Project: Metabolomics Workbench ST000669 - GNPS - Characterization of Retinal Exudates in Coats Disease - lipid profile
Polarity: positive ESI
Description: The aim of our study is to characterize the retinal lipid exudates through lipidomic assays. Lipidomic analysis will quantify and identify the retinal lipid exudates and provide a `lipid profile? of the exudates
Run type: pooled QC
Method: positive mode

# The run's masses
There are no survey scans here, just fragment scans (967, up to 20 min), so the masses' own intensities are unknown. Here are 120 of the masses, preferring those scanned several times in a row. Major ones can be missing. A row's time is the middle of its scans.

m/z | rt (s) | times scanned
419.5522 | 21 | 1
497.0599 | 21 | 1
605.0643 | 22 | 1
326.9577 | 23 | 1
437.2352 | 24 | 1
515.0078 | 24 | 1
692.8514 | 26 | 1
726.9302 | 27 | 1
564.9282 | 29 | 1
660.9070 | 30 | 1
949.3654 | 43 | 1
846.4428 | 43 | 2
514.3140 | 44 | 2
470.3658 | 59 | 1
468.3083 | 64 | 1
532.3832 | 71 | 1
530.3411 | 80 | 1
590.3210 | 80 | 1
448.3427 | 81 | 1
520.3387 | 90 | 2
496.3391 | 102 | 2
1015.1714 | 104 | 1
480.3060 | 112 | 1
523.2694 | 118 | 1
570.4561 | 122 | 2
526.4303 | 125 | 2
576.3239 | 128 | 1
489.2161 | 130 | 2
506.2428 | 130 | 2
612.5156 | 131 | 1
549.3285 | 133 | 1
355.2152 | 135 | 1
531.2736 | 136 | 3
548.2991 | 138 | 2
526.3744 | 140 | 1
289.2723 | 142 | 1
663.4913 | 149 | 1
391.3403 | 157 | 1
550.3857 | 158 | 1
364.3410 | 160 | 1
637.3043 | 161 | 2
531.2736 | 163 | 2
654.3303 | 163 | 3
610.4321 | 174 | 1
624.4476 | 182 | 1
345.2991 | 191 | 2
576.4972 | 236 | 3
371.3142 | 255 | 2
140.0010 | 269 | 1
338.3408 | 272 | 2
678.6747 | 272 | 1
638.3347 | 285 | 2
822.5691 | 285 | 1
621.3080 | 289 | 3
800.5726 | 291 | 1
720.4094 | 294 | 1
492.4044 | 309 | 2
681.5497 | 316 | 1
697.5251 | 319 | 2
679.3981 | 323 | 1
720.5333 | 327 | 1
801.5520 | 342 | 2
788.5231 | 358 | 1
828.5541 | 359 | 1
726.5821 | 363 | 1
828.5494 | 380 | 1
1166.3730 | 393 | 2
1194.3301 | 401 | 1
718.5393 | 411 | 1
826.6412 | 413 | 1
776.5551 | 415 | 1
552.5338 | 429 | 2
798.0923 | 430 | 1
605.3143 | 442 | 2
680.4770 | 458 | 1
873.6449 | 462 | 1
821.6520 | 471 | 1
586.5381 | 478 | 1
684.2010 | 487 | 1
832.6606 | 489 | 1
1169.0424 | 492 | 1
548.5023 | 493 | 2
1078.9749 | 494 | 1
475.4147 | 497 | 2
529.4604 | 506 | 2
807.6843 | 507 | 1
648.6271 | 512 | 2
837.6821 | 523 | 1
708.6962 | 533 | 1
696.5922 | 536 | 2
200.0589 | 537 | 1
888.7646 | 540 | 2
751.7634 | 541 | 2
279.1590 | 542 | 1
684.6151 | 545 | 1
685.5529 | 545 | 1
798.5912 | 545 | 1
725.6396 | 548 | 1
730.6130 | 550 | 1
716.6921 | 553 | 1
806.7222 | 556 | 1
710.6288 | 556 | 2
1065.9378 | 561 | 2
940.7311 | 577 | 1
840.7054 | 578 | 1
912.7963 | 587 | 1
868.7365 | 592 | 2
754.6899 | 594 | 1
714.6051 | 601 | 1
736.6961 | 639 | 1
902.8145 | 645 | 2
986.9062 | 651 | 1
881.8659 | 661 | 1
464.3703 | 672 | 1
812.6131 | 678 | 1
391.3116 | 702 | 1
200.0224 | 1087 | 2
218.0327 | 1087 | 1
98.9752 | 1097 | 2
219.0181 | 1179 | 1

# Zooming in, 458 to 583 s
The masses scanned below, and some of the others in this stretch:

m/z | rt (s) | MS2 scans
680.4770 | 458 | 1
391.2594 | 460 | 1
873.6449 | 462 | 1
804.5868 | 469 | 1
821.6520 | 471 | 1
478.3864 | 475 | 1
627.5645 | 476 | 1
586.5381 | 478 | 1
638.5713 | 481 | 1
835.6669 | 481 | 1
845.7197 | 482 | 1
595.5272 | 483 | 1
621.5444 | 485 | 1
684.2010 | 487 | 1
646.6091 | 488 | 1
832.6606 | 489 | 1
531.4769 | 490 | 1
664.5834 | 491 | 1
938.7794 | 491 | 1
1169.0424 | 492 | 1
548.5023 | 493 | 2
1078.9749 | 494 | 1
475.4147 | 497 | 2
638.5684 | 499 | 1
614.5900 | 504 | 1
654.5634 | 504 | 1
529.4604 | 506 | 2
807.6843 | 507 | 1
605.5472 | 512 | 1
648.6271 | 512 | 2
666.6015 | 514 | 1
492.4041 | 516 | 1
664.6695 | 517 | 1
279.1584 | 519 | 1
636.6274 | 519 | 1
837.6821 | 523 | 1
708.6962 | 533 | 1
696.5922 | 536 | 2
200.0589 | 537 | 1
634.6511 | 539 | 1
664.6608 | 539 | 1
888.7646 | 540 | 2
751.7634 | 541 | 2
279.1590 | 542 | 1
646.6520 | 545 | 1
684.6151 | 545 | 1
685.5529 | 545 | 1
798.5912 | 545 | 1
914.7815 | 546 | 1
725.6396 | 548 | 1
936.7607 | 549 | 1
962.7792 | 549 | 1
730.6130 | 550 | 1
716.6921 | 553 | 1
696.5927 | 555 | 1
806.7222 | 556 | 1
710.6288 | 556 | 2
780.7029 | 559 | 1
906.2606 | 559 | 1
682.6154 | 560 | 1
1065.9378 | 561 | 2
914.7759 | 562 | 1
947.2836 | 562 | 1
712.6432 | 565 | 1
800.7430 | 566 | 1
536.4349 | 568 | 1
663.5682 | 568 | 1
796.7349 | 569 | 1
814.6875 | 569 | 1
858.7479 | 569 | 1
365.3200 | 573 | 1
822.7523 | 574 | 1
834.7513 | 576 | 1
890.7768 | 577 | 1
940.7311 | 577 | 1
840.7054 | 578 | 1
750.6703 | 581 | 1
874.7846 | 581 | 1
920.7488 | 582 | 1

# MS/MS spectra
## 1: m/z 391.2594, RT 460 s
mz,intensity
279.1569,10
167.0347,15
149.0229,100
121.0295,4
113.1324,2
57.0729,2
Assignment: Formula candidates: C22H35N2O4+, score 0.34.

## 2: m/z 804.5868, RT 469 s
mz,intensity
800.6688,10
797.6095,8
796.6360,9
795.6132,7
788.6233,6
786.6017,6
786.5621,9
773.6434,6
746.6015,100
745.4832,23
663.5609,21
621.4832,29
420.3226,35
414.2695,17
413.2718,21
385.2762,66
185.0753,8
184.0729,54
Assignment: The ion is C47H83NO7P+. Class: Glycerophospholipids.
Peak assignments:
  413.2718 C29H35NO+•
  184.0729 C5H15NO4P+

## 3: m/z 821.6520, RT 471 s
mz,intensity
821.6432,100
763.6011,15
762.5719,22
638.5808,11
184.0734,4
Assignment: Probably SM 41:2;O2, C46H91N2O6P, as [M+Na]+.
Peak assignments:
  821.6432 precursor
  763.6011 C44H85NaO6P+ (C2H6N2 lost)
  762.5719 C43H82NNaO6P+ (C3H9N lost)

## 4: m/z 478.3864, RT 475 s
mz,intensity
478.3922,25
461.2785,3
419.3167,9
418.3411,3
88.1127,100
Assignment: Fragments with one fitting formula: 88.1127 C5H14N+. Formula candidates: C29H52NO4+, score 0.30.

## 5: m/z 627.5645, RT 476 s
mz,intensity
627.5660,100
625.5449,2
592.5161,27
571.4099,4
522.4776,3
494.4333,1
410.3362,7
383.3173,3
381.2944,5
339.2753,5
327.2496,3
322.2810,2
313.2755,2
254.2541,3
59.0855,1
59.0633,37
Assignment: The ion is C37H75N2O5+. This ion alone may not settle the call.

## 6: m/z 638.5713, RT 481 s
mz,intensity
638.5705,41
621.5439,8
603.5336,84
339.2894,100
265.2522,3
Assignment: diacylglycerol; DG 18:1_18:1; C39H72O5; [M+NH4]+. Chain lengths come from the fragments; sn-positions and double-bond positions are open.
Peak assignments:
  638.5705 precursor
  621.5439 C39H73O5+ (NH3 lost)
  603.5336 C39H71O4+ (H2O + NH3 lost)
  339.2894 C21H39O3+

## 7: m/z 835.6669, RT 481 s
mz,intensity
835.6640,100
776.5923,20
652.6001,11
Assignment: Ion C47H93N2NaO6P+, likely [M+Na]+ of C47H93N2O6P; structure open.
Peak assignments:
  835.6640 precursor
  776.5923 C44H84NNaO6P+ (C3H9N lost)

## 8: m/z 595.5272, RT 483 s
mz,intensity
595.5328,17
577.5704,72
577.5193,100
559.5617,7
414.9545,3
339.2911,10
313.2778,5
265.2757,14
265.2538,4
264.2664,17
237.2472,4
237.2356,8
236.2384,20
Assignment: Ion C37H71O5+, likely [M+H]+ of C37H70O5; structure open.

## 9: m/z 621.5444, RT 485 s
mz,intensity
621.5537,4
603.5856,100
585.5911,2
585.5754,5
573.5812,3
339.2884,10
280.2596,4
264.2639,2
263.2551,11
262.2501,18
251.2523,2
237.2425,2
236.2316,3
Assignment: Comes out with scan 6, and the two masses fit one molecule, C39H72O5, as [M+NH4]+ there and [M+H]+ here. That would make the ion C39H73O5+.

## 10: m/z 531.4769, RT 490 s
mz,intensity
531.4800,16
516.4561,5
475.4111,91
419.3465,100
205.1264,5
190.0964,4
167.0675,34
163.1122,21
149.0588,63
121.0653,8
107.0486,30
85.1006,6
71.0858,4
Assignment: Tentative composition C35H63O3+. Class: Fatty Acyls.
Peak assignments:
  531.4800 precursor
  475.4111 C31H55O3+ (C4H8 lost)
  163.1122 C11H15O+
  149.0588 C9H9O2+
  121.0653 C8H9O+
  107.0486 C7H7O+
  85.1006 C6H13+

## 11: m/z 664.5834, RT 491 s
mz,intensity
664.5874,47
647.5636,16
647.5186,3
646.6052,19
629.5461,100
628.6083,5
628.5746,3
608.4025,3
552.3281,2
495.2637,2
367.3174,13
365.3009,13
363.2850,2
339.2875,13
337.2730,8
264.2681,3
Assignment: Tentative composition C41H78NO5+.
Peak assignments:
  664.5874 precursor
  647.5636 C41H75O5+ (NH3 lost)
  629.5461 C41H73O4+ (H2O + NH3 lost)
  339.2875 C21H39O3+
  337.2730 C21H37O3+

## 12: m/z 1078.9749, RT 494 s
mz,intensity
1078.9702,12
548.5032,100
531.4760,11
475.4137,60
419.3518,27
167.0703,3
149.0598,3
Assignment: Tentative composition C70H128NO6+. This ion alone may not settle the call. Some main peaks are unassigned, so the spectrum may be mixed.

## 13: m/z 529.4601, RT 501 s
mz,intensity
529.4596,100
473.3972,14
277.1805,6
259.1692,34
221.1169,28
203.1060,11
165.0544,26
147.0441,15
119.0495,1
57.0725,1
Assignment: [M+H]+ of C35H60O3; a weak lead is CCCCCCCCCCCCCCCCCCOC(=O)C=Cc1cc(C(C)(C)C)c(O)c(C(C)(C)C)c1 or something close to it. Class: Fatty Acyls.
Peak assignments:
  529.4596 precursor
  473.3972 C31H53O3+ (C4H8 lost)
  277.1805 C17H25O3+
  259.1692 C17H23O2+
  221.1169 C13H17O3+
  203.1060 C13H15O2+
  165.0544 C9H9O3+
  147.0441 C9H7O2+

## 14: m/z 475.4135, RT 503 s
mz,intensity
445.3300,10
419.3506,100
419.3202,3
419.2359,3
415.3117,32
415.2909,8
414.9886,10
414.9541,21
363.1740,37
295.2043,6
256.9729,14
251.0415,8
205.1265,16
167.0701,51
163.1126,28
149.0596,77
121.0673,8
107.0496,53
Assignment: Ion C31H55O3+, likely [M+H]+ of C31H54O3; structure open. Class: Fatty Acyls. This scan alone may not settle the call.
Peak assignments:
  419.3506 C27H47O3+ (C4H8 lost)
  167.0701 C9H11O3+
  163.1126 C11H15O+
  149.0596 C9H9O2+
  107.0496 C7H7O+
Candidates for C31H54O3 [M+H]+, with the chance of each:
  octadecyl 3-(3-tert-butyl-4-hydroxyphenyl)propanoate, CCCCCCCCCCCCCCCCCCOC(=O)CCc1ccc(O)c(C(C)(C)C)c1: 41%
  tetradecyl 3-(3,5-ditert-butyl-4-hydroxyphenyl)propanoate, CCCCCCCCCCCCCCOC(=O)CCc1cc(C(C)(C)C)c(O)c(C(C)(C)C)c1: 9%
  octadecyl 3-(3-butan-2-yl-4-hydroxyphenyl)propanoate, CCCCCCCCCCCCCCCCCCOC(=O)CCc1ccc(O)c(C(C)CC)c1: 6%
  octadecyl 3-(2-tert-butyl-4-hydroxyphenyl)propanoate, CCCCCCCCCCCCCCCCCCOC(=O)CCc1ccc(O)cc1C(C)(C)C: 5%
  CC(C)CCCCCCCCCCCOC(=O)CCc1cc(C(C)(C)C)c(O)c(C(C)(C)C)c1: 3%
  none of these: 36%

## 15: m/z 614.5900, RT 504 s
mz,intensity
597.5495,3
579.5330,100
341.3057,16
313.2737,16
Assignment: Formula candidates: C41H76NO2+, score 0.36.

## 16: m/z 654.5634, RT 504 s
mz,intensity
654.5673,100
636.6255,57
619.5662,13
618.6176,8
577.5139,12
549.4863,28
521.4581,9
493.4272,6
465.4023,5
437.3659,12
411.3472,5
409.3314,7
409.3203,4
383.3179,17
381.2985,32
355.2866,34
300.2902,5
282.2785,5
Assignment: Tentative composition C39H76NO6+.

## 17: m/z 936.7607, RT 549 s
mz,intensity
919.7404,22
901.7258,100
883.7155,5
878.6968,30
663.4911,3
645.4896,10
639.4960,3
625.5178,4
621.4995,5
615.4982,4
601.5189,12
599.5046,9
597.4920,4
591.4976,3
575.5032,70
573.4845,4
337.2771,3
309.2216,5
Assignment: Tentative composition C57H103NNaO7+. This ion alone may not settle the call.
Peak assignments:
  919.7404 C57H100NaO7+ (NH3 lost)
  878.6968 C54H95NaO7+•
  599.5046 C39H67O4+
  309.2216 C22H29O+

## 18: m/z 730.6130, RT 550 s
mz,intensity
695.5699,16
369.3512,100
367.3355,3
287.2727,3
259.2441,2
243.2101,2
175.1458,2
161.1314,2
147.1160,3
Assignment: Probably CE 22:6;O, C49H76O3, as [M+NH4]+.
Peak assignments:
  369.3512 C27H45+

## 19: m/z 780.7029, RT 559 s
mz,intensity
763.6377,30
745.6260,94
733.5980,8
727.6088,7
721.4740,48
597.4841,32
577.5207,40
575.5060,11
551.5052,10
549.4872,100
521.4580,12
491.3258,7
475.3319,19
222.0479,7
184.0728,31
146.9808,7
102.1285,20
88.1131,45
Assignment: Fragments with one fitting formula: 102.1285 C6H16N+, 88.1131 C5H14N+.

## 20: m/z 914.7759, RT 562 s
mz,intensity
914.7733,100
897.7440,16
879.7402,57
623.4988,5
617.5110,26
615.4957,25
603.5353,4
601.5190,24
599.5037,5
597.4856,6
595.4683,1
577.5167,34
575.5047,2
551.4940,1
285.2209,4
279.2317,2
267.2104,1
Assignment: Tentative composition C57H104NO7+.
Peak assignments:
  914.7733 precursor
  879.7402 C57H99O6+ (H2O + NH3 lost)
  617.5110 C39H69O5+
  615.4957 C39H67O5+
  603.5353 C39H71O4+
  601.5190 C39H69O4+
  599.5037 C39H67O4+
  597.4856 C39H65O4+
  577.5167 C37H69O4+
  575.5047 C37H67O4+
  285.2209 C20H29O+

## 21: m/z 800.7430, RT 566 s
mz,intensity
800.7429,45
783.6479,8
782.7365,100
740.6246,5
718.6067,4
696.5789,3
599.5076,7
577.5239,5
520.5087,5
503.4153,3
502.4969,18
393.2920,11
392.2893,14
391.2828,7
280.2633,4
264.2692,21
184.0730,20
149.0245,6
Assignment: Ion C52H98NO4+, likely [M+H]+ of C52H97NO4; structure open.
Peak assignments:
  800.7429 precursor
  782.7365 C52H96NO3+ (H2O lost)
  520.5087 C34H66NO2+
  502.4969 C34H64NO+
  392.2893 C24H40O4+•
  391.2828 C24H39O4+
  264.2692 C18H34N+
Candidates for C52H97NO4 [M+H]+, with the chance of each:
  CCCCCC=CCC=CCCCCCCCC(=O)OCC(NC(=O)CCCCCCCCCCCCCCC)C(O)C=CCCCCCCCCCCCCC (in silico): 18%
  none of these: 82%

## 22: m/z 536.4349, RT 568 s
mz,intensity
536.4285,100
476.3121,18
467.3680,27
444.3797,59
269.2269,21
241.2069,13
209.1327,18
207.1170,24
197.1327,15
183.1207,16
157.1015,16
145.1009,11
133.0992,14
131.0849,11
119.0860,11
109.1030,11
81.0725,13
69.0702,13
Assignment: Fragments with one fitting formula: 157.1015 C12H13+, 145.1009 C11H13+, 131.0849 C10H11+, 119.0860 C9H11+, 69.0702 C5H9+.

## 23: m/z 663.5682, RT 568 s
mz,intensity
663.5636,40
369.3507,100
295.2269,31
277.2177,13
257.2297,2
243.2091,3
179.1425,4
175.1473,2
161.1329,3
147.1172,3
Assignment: Ion C45H75O3+, likely [M+H]+ of C45H74O3; structure open. Class: Steroids and steroid derivatives.
Peak assignments:
  663.5636 precursor
  369.3507 C27H45+
  295.2269 C18H31O3+
  277.2177 C18H29O2+
  179.1425 C12H19O+
Candidates for C45H74O3 [M+H]+, with the chance of each:
  CCCCCc1oc(CCCCCCC(=O)OC2CCC3(C)C(=CCC4C3CCC3(C)C(C(C)CCCC(C)C)CCC43)C2)c(C)c1C: 14%
  none of these: 86%

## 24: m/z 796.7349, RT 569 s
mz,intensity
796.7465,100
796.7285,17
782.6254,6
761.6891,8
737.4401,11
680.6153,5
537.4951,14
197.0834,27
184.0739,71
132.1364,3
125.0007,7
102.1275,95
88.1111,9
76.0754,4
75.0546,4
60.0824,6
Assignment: Fragments with one fitting formula: 102.1275 C6H16N+, 88.1111 C5H14N+.

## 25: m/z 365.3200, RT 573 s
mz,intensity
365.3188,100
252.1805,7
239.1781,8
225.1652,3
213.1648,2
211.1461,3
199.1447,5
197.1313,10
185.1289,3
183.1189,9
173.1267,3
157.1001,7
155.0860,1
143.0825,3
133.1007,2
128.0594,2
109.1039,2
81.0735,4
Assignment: The ion is C27H41+. This scan alone may not settle the call.

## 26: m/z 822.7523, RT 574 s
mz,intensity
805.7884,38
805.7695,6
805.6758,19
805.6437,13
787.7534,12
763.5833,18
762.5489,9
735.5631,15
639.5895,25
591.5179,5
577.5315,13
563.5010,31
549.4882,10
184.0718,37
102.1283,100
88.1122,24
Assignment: Fragments with one fitting formula: 102.1283 C6H16N+, 88.1122 C5H14N+.

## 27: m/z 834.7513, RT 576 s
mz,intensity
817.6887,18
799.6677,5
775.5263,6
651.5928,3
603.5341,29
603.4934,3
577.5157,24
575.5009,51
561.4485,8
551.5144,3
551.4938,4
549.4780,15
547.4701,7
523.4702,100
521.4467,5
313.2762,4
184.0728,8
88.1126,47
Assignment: Tentative composition C52H100NO6+.
Peak assignments:
  603.5341 C39H71O4+
  577.5157 C37H69O4+
  575.5009 C37H67O4+
  549.4780 C34H63NO4+•
  547.4701 C35H63O4+
  523.4702 C33H63O4+

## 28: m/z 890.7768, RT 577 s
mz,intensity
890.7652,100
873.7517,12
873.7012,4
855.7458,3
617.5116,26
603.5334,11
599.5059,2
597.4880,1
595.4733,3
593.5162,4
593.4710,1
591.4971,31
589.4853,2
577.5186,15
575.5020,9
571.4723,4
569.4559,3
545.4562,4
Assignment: Tentative composition C55H104NO7+.
Peak assignments:
  873.7517 C55H101O7+ (NH3 lost)
  855.7458 C55H99O6+ (H2O + NH3 lost)
  617.5116 C39H69O5+
  603.5334 C39H71O4+
  593.5162 C37H69O5+
  591.4971 C37H67O5+
  589.4853 C37H65O5+
  577.5186 C37H69O4+
  575.5020 C37H67O4+
  545.4562 C35H61O4+

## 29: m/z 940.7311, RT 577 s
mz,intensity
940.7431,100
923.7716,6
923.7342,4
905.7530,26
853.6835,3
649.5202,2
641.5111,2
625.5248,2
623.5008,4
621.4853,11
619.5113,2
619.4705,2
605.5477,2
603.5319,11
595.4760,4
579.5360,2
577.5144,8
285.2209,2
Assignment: The ion is C61H98NO6+. Class: Glycerolipids.
Peak assignments:
  940.7431 precursor
  923.7342 C61H97NO5+•
  649.5202 C43H69O4+
  641.5111 C41H69O5+
  623.5008 C41H67O4+
  621.4853 C41H65O4+
  619.4705 C41H63O4+
  605.5477 C39H73O4+
  603.5319 C39H71O4+
  579.5360 C37H71O4+
  577.5144 C37H69O4+
  285.2209 C20H29O+

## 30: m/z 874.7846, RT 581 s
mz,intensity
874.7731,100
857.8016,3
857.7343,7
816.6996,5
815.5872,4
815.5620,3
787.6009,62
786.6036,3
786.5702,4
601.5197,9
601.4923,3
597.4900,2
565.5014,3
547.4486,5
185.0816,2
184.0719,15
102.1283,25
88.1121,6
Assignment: Tentative composition C55H104NO6+. This spectrum alone may not be enough to confirm it.

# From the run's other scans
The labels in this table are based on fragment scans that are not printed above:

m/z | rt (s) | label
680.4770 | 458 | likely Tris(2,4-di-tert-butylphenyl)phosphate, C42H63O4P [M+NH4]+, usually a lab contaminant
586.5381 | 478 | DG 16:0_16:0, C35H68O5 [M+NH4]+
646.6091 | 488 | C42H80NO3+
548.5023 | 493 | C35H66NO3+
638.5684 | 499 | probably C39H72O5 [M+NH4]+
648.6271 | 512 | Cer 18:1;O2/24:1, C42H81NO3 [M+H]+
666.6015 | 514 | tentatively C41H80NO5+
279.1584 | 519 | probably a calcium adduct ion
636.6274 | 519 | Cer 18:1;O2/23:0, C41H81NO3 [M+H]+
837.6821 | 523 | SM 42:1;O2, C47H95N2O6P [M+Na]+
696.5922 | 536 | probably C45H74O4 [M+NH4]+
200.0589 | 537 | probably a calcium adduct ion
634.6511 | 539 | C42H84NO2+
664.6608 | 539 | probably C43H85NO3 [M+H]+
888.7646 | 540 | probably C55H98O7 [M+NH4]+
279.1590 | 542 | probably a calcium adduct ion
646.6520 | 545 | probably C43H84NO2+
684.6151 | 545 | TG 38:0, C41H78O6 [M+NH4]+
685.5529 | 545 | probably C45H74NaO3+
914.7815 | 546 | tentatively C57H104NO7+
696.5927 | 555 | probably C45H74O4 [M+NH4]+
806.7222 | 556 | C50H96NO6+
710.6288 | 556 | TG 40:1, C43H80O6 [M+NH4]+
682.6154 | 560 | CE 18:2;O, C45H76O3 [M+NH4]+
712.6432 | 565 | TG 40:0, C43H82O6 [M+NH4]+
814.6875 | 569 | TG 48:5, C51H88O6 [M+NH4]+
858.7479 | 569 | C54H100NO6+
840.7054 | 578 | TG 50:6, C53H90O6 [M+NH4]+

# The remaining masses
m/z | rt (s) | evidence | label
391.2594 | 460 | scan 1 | unknown
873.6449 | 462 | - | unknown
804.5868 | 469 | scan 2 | C47H83NO7P+
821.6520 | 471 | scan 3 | likely SM 41:2;O2, C46H91N2O6P [M+Na]+
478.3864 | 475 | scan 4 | unknown
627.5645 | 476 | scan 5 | probably C37H75N2O5+
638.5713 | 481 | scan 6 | DG 18:1_18:1, C39H72O5 [M+NH4]+
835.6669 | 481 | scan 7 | probably C47H93N2O6P [M+Na]+
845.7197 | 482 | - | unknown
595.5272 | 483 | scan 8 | probably C37H70O5 [M+H]+
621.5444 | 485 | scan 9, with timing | probably [M+H]+ of the molecule that gives 638.5713 (DG 18:1_18:1)
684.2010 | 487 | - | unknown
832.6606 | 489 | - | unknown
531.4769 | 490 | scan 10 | tentatively C35H63O3+
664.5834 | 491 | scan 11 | tentatively C41H78NO5+
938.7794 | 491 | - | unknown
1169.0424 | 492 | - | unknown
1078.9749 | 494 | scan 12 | tentatively C70H128NO6+ (the spectrum may be mixed)
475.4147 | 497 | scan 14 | probably C31H54O3 [M+H]+
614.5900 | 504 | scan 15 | unknown
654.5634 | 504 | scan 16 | tentatively C39H76NO6+
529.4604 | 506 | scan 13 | tentatively CCCCCCCCCCCCCCCCCCOC(=O)C=Cc1cc(C(C)(C)C)c(O)c(C(C)(C)C)c1 or an isomer, C35H60O3 [M+H]+, usually a lab contaminant
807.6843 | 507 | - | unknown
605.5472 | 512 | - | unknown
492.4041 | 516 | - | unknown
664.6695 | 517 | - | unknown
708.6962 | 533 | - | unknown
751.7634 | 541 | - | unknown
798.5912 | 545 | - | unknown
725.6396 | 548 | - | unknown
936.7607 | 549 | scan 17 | tentatively C57H103NNaO7+
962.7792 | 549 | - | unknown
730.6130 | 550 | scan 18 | likely CE 22:6;O, C49H76O3 [M+NH4]+
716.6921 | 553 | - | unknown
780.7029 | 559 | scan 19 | unknown
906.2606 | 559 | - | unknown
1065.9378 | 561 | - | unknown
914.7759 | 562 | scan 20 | tentatively C57H104NO7+
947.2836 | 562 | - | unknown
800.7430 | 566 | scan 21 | probably C52H97NO4 [M+H]+
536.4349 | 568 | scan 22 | unknown
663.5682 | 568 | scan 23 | probably C45H74O3 [M+H]+
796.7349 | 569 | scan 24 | unknown
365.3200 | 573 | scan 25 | probably C27H41+
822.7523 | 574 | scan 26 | unknown
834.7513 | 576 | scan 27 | tentatively C52H100NO6+
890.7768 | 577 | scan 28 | tentatively C55H104NO7+
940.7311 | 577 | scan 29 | C61H98NO6+
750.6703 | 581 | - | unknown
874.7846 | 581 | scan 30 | tentatively C55H104NO6+
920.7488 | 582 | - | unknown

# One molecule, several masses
- At 481 s, 2 masses probably come from one molecule, DG 18:1_18:1 (C39H72O5): 638.5713 [M+NH4]+ and 621.5444 [M+H]+.